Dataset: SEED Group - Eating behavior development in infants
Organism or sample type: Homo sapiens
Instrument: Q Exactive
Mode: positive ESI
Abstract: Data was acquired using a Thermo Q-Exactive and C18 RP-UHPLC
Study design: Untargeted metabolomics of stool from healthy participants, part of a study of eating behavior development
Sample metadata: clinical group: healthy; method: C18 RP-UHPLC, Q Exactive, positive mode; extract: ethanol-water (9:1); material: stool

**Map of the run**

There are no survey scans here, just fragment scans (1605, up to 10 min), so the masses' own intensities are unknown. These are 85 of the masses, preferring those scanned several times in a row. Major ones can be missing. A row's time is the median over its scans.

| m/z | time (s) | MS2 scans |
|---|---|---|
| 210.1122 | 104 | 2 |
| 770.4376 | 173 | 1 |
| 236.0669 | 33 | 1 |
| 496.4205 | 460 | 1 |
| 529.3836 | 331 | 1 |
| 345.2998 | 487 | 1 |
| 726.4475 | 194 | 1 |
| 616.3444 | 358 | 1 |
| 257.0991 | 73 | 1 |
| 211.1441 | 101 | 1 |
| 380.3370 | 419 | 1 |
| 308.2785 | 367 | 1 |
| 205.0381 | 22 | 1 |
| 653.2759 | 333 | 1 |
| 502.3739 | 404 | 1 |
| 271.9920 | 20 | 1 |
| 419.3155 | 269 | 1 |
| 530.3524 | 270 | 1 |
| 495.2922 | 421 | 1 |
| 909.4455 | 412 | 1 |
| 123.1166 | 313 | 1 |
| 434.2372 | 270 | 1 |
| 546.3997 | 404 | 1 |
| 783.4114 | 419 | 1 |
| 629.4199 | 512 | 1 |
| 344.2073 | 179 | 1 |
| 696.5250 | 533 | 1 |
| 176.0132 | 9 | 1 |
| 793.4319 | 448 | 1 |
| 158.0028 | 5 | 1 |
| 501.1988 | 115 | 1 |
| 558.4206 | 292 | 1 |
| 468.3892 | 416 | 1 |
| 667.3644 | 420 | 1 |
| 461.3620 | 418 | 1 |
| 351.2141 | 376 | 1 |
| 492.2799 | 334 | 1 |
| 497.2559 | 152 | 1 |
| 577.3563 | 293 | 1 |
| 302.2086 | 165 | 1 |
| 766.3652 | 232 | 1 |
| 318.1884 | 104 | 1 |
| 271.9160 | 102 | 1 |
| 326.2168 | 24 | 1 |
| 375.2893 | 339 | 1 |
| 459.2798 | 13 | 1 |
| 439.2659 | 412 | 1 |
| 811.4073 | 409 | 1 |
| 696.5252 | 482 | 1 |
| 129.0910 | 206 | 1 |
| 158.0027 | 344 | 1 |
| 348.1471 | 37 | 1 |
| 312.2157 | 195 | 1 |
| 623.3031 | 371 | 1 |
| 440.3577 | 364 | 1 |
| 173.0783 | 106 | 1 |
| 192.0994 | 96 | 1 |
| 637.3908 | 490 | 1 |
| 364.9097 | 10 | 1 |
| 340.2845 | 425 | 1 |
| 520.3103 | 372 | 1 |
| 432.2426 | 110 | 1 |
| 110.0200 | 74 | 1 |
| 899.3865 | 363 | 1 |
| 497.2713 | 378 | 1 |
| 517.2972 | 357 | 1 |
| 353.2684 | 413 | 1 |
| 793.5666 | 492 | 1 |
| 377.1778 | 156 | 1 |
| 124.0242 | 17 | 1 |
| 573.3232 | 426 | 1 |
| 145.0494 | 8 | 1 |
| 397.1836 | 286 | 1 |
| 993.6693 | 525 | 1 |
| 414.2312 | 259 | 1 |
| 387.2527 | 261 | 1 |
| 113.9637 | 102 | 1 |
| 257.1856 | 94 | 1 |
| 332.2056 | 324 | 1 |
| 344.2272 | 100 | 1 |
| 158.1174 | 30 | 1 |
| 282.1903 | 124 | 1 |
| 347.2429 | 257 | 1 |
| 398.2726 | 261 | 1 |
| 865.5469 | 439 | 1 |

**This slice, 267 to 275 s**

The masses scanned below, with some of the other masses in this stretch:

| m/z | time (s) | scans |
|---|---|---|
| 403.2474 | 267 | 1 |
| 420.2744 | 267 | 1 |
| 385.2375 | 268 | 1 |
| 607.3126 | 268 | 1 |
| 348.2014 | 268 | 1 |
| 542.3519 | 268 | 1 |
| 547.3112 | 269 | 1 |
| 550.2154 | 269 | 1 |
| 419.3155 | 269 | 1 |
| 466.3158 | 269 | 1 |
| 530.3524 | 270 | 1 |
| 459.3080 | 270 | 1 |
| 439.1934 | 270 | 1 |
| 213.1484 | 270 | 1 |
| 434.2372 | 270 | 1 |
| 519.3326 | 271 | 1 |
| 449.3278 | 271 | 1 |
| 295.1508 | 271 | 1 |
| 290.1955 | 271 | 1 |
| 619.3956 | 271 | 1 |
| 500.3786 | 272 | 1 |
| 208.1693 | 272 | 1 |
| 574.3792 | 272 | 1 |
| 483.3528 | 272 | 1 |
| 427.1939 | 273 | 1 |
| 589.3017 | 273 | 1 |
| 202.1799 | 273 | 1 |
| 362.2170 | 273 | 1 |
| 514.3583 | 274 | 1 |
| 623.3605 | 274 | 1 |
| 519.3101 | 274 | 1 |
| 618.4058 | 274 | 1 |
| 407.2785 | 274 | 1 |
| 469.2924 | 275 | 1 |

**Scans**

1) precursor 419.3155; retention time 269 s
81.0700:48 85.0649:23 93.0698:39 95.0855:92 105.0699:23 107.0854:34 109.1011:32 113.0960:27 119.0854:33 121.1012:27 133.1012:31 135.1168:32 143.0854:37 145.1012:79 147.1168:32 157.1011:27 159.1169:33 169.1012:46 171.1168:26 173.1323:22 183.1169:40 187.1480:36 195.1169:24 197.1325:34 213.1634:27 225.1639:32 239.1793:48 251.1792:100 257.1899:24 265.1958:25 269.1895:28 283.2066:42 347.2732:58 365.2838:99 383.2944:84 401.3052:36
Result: Level 3: related to the [M+H-H2O]+ ion of 5beta-Bufol, CC(CCCC(C)(O)CO)C1CCC2C3C(O)CC4CC(O)CCC4(C)C3CC(O)C12C, with -CH4 (-16.0313 Da). 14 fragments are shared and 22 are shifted. That gives C26H43O4+. The scaffold is a hypothesis.

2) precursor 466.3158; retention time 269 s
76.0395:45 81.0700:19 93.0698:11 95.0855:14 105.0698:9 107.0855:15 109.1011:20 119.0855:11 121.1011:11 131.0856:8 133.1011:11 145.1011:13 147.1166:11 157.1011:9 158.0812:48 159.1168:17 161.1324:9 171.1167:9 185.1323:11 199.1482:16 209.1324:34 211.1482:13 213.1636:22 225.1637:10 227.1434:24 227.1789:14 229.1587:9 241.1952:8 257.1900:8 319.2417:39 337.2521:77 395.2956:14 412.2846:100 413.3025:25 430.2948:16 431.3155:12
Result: C26H43NO6, seen as [M+H]+. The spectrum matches glycocholic acid, CC(CCC(=O)NCC(=O)O)C1CCC2C3C(O)CC4CC(O)CCC4(C)C3CC(O)C12C (MSI level 2).

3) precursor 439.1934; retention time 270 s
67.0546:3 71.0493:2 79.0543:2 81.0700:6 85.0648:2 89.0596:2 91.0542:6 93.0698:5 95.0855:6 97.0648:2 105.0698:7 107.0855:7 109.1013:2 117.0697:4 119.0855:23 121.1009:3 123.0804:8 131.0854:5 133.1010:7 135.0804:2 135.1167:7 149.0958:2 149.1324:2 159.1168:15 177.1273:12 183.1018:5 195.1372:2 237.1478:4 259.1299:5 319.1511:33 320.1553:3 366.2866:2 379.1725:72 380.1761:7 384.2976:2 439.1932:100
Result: Likely formula C20H32O9 ([M+Na]+, ion C20H32NaO9+). Confidence 0.99. Class: Carboxylic acids and derivatives.

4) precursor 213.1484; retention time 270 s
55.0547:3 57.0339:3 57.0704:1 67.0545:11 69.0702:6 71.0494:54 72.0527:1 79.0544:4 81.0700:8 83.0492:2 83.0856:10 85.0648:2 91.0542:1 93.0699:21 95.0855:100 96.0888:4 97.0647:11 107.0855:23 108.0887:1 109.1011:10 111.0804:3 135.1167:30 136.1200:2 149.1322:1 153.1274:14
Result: The ion is C12H21O3+. Confidence 1.00.

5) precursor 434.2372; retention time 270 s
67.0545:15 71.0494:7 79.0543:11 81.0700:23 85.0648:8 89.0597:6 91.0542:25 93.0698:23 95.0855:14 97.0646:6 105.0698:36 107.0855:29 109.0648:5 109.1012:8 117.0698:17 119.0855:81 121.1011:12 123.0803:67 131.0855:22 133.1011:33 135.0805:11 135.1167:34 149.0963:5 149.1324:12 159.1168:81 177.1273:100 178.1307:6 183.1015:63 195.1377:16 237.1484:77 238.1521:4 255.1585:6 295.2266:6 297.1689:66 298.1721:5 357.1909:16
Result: Comes out with scan 3, and the two masses fit one molecule, C20H32O9, as [M+Na]+ there and [M+NH4]+ here. That would make the ion C20H36NO9+.

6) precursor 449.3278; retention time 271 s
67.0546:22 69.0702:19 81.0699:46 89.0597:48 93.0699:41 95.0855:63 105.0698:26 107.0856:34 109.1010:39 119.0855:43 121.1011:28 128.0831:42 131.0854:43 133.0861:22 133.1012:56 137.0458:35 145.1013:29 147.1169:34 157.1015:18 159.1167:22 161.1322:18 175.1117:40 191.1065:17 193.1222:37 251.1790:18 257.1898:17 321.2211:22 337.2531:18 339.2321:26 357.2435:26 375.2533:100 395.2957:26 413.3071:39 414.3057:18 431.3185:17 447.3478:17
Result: The ion is C27H45O5+. This scan alone may not settle the call. Confidence 0.95.

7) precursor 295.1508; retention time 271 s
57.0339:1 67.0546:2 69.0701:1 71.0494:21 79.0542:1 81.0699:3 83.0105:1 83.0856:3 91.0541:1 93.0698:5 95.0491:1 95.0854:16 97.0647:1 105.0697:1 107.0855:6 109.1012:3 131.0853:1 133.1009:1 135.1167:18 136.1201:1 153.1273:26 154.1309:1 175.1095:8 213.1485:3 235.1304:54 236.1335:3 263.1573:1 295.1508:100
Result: Likely formula C14H24O5 ([M+Na]+, ion C14H24NaO5+). This scan alone may not settle the call. Confidence 0.83.

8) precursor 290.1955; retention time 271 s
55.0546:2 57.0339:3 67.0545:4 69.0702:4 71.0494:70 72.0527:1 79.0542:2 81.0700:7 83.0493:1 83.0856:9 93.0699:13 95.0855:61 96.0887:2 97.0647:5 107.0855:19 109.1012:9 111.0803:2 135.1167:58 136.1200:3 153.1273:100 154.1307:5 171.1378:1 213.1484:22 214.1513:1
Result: Appears at about the same time as scan 7, and the two masses fit one molecule, C14H24O5, as [M+Na]+ there and [M+NH4]+ here. That would make the ion C14H28NO5+.

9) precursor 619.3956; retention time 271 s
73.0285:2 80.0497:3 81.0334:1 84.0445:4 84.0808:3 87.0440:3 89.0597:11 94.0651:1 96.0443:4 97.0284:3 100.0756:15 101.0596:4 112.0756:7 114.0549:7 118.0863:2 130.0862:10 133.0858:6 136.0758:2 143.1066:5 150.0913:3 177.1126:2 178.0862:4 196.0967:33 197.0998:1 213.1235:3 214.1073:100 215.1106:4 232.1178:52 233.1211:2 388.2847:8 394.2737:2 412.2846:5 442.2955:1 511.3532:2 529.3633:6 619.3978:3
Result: Ranked ion formulas (unconfirmed): C34H55N2O8+ 0.23. Low-mass fragments fit 114.0549 C5H8NO2+, 89.0597 C4H9O2+.

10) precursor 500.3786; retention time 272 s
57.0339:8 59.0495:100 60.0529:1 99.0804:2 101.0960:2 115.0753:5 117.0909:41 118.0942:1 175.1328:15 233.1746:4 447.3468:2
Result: [M+NH4]+ of C24H50O9, probably PPG (8), CC(O)COC(C)COC(C)COC(C)COC(C)COC(C)COC(C)COC(C)CO. Confidence 0.72. Class: Organooxygen compounds.
Candidates for C24H50O9 [M+NH4]+, with the chance of each: PPG (8), CC(O)COC(C)COC(C)COC(C)COC(C)COC(C)COC(C)COC(C)CO, p=0.72; CC(O)COC(C)COC(C)COC(C)COCC(C)OCC(C)OCC(C)OCC(C)O, p=0.06; none of these, p=0.22

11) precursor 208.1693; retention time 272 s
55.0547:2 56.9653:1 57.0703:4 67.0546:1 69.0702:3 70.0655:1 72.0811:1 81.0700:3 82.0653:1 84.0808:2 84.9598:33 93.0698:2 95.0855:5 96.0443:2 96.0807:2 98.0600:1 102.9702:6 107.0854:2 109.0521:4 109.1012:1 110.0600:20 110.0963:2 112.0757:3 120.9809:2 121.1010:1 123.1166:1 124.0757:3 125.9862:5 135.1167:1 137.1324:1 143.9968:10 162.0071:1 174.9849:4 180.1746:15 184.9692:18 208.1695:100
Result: Likely formula C13H21NO ([M+H]+, ion C13H22NO+).

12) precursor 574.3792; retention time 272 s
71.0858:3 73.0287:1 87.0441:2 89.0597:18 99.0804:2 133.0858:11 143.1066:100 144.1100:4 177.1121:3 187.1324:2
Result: [M+NH4]+ of C26H52O12, probably CCCCCC(=O)OCCOCCOCCOCCOCCOCCOCCOCCOCCOCCO. Confidence 0.73.
Candidates for C26H52O12 [M+NH4]+, with the chance of each: CCCCCC(=O)OCCOCCOCCOCCOCCOCCOCCOCCOCCOCCO, p=0.73; none of these, p=0.27

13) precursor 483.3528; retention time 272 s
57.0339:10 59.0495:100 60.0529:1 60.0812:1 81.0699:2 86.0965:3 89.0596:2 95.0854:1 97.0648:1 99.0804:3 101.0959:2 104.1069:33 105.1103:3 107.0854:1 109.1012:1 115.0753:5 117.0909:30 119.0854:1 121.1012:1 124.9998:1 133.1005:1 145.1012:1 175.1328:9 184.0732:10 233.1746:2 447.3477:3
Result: Comes out with scan 10, and the two masses fit one molecule, C24H50O9, as [M+NH4]+ there and [M+H]+ here. So this ion is probably C24H51O9+.

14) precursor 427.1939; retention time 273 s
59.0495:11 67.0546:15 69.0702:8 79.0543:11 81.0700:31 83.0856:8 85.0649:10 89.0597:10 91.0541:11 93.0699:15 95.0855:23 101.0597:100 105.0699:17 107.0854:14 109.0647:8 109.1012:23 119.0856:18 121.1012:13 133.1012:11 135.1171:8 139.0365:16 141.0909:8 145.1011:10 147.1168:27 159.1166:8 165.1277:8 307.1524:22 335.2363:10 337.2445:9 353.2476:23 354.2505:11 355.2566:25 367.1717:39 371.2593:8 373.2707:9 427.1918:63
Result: Likely formula C19H32O9 ([M+Na]+, ion C19H32NaO9+). Confidence 0.94.

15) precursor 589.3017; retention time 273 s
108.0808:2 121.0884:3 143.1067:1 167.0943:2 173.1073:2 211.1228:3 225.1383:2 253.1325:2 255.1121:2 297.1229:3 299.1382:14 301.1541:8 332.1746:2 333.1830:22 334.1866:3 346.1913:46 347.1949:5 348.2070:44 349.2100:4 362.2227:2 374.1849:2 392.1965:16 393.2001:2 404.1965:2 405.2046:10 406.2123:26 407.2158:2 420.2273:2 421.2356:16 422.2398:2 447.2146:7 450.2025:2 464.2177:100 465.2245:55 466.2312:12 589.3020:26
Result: Likely formula C33H40N4O6 ([M+H]+, ion C33H41N4O6+). Confidence 0.84.
Candidates for C33H40N4O6 [M+H]+, with the chance of each: CC=C1C(=CC2=NC(=Cc3[nH]c(CC4NC(=O)C(CC)=C4C)c(C)c3CCC(=O)O)C(CCC(=O)O)=C2C)NC(=O)C1C (in silico), p=0.10; none of these, p=0.90

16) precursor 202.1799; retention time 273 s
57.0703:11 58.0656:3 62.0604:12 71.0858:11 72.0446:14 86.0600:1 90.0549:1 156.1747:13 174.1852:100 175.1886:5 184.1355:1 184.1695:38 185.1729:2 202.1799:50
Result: Assigned ions: 184.1695 C11H22NO+, 174.1852 C10H24NO+, 72.0446 C3H6NO+. Likely formula C11H23NO2 ([M+H]+, ion C11H24NO2+). Confidence 0.99.
Candidates for C11H23NO2 [M+H]+, with the chance of each: CCCCCCCCN(C=O)CCO (in silico), p=0.19; none of these, p=0.81

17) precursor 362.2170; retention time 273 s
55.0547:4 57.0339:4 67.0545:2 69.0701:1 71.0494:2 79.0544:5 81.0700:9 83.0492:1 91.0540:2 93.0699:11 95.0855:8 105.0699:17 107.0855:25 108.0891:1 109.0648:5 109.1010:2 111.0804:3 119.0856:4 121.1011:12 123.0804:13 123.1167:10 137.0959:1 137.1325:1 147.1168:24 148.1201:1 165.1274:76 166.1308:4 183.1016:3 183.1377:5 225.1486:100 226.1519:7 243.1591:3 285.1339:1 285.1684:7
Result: Assigned product ions: 225.1486 C13H21O3+, 165.1274 C11H17O+. Likely formula C17H28O7 ([M+NH4]+, ion C17H32NO7+). Confidence 0.99.

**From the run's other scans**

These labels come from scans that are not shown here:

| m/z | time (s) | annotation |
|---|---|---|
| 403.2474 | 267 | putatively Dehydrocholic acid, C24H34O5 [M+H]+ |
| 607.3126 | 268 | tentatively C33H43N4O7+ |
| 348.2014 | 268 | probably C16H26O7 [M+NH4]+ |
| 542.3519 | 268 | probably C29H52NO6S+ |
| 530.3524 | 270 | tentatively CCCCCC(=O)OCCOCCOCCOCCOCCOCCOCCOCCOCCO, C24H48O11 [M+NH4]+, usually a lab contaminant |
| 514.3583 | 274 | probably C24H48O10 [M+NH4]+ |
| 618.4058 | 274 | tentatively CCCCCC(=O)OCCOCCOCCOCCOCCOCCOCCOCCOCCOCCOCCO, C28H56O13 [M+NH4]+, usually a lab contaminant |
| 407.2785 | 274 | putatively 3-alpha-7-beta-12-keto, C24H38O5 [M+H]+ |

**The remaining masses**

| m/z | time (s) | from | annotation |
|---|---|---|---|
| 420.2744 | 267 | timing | probably [M+NH4]+ of the molecule that gives 403.2474 (putatively Dehydrocholic acid) |
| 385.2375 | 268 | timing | probably [M+H-H2O]+ of the molecule that gives 403.2474 (putatively Dehydrocholic acid) |
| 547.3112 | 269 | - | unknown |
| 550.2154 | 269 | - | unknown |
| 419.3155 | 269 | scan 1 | C26H43O4+ |
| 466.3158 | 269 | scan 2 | putatively glycocholic acid, C26H43NO6 [M+H]+ |
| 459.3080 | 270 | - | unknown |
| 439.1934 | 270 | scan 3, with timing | probably [M+Na]+ of the molecule that gives 434.2372 (C20H32O9) |
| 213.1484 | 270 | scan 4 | C12H21O3+ |
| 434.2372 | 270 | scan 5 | probably C20H32O9 [M+NH4]+ |
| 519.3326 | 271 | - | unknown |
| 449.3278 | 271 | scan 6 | probably C27H45O5+ |
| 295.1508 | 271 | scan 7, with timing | probably [M+Na]+ of the molecule that gives 290.1955 (C14H24O5) |
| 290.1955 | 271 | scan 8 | probably C14H24O5 [M+NH4]+ |
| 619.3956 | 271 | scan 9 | unknown |
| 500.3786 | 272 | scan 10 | likely PPG (8), C24H50O9 [M+NH4]+, usually a lab contaminant |
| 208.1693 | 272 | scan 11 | probably C13H21NO [M+H]+ |
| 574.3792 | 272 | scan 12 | likely CCCCCC(=O)OCCOCCOCCOCCOCCOCCOCCOCCOCCOCCO, C26H52O12 [M+NH4]+, usually a lab contaminant |
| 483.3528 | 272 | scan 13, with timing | probably [M+H]+ of the molecule that gives 500.3786 (likely PPG (8)), usually a lab contaminant |
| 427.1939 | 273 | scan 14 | probably C19H32O9 [M+Na]+ |
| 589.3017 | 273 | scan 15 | probably C33H40N4O6 [M+H]+ |
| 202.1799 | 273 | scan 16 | probably C11H23NO2 [M+H]+ |
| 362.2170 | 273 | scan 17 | probably C17H28O7 [M+NH4]+ |
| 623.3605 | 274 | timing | probably [M+Na]+ of the molecule that gives 618.4058 (tentatively CCCCCC(=O)OCCOCCOCCOCCOCCOCCOCCOCCOCCOCCOCCO), usually a lab contaminant |
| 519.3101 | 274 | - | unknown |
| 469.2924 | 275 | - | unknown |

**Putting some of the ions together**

- At 267 s, 3 masses probably come from one molecule, putatively Dehydrocholic acid (C24H34O5): 403.2474 [M+H]+, 420.2744 [M+NH4]+ and 385.2375 [M+H-H2O]+.
- At 270 s, 2 masses probably come from one molecule, C20H32O9: 434.2372 [M+NH4]+ and 439.1934 [M+Na]+.
- At 271 s, 2 masses probably come from one molecule, C14H24O5: 290.1955 [M+NH4]+ and 295.1508 [M+Na]+.
- At 272 s, 2 masses probably come from one molecule, likely PPG (8) (C24H50O9), usually a lab contaminant: 500.3786 [M+NH4]+ and 483.3528 [M+H]+.
- At 274 s, 2 masses probably come from one molecule, tentatively CCCCCC(=O)OCCOCCOCCOCCOCCOCCOCCOCCOCCOCCOCCO (C28H56O13), usually a lab contaminant: 618.4058 [M+NH4]+ and 623.3605 [M+Na]+.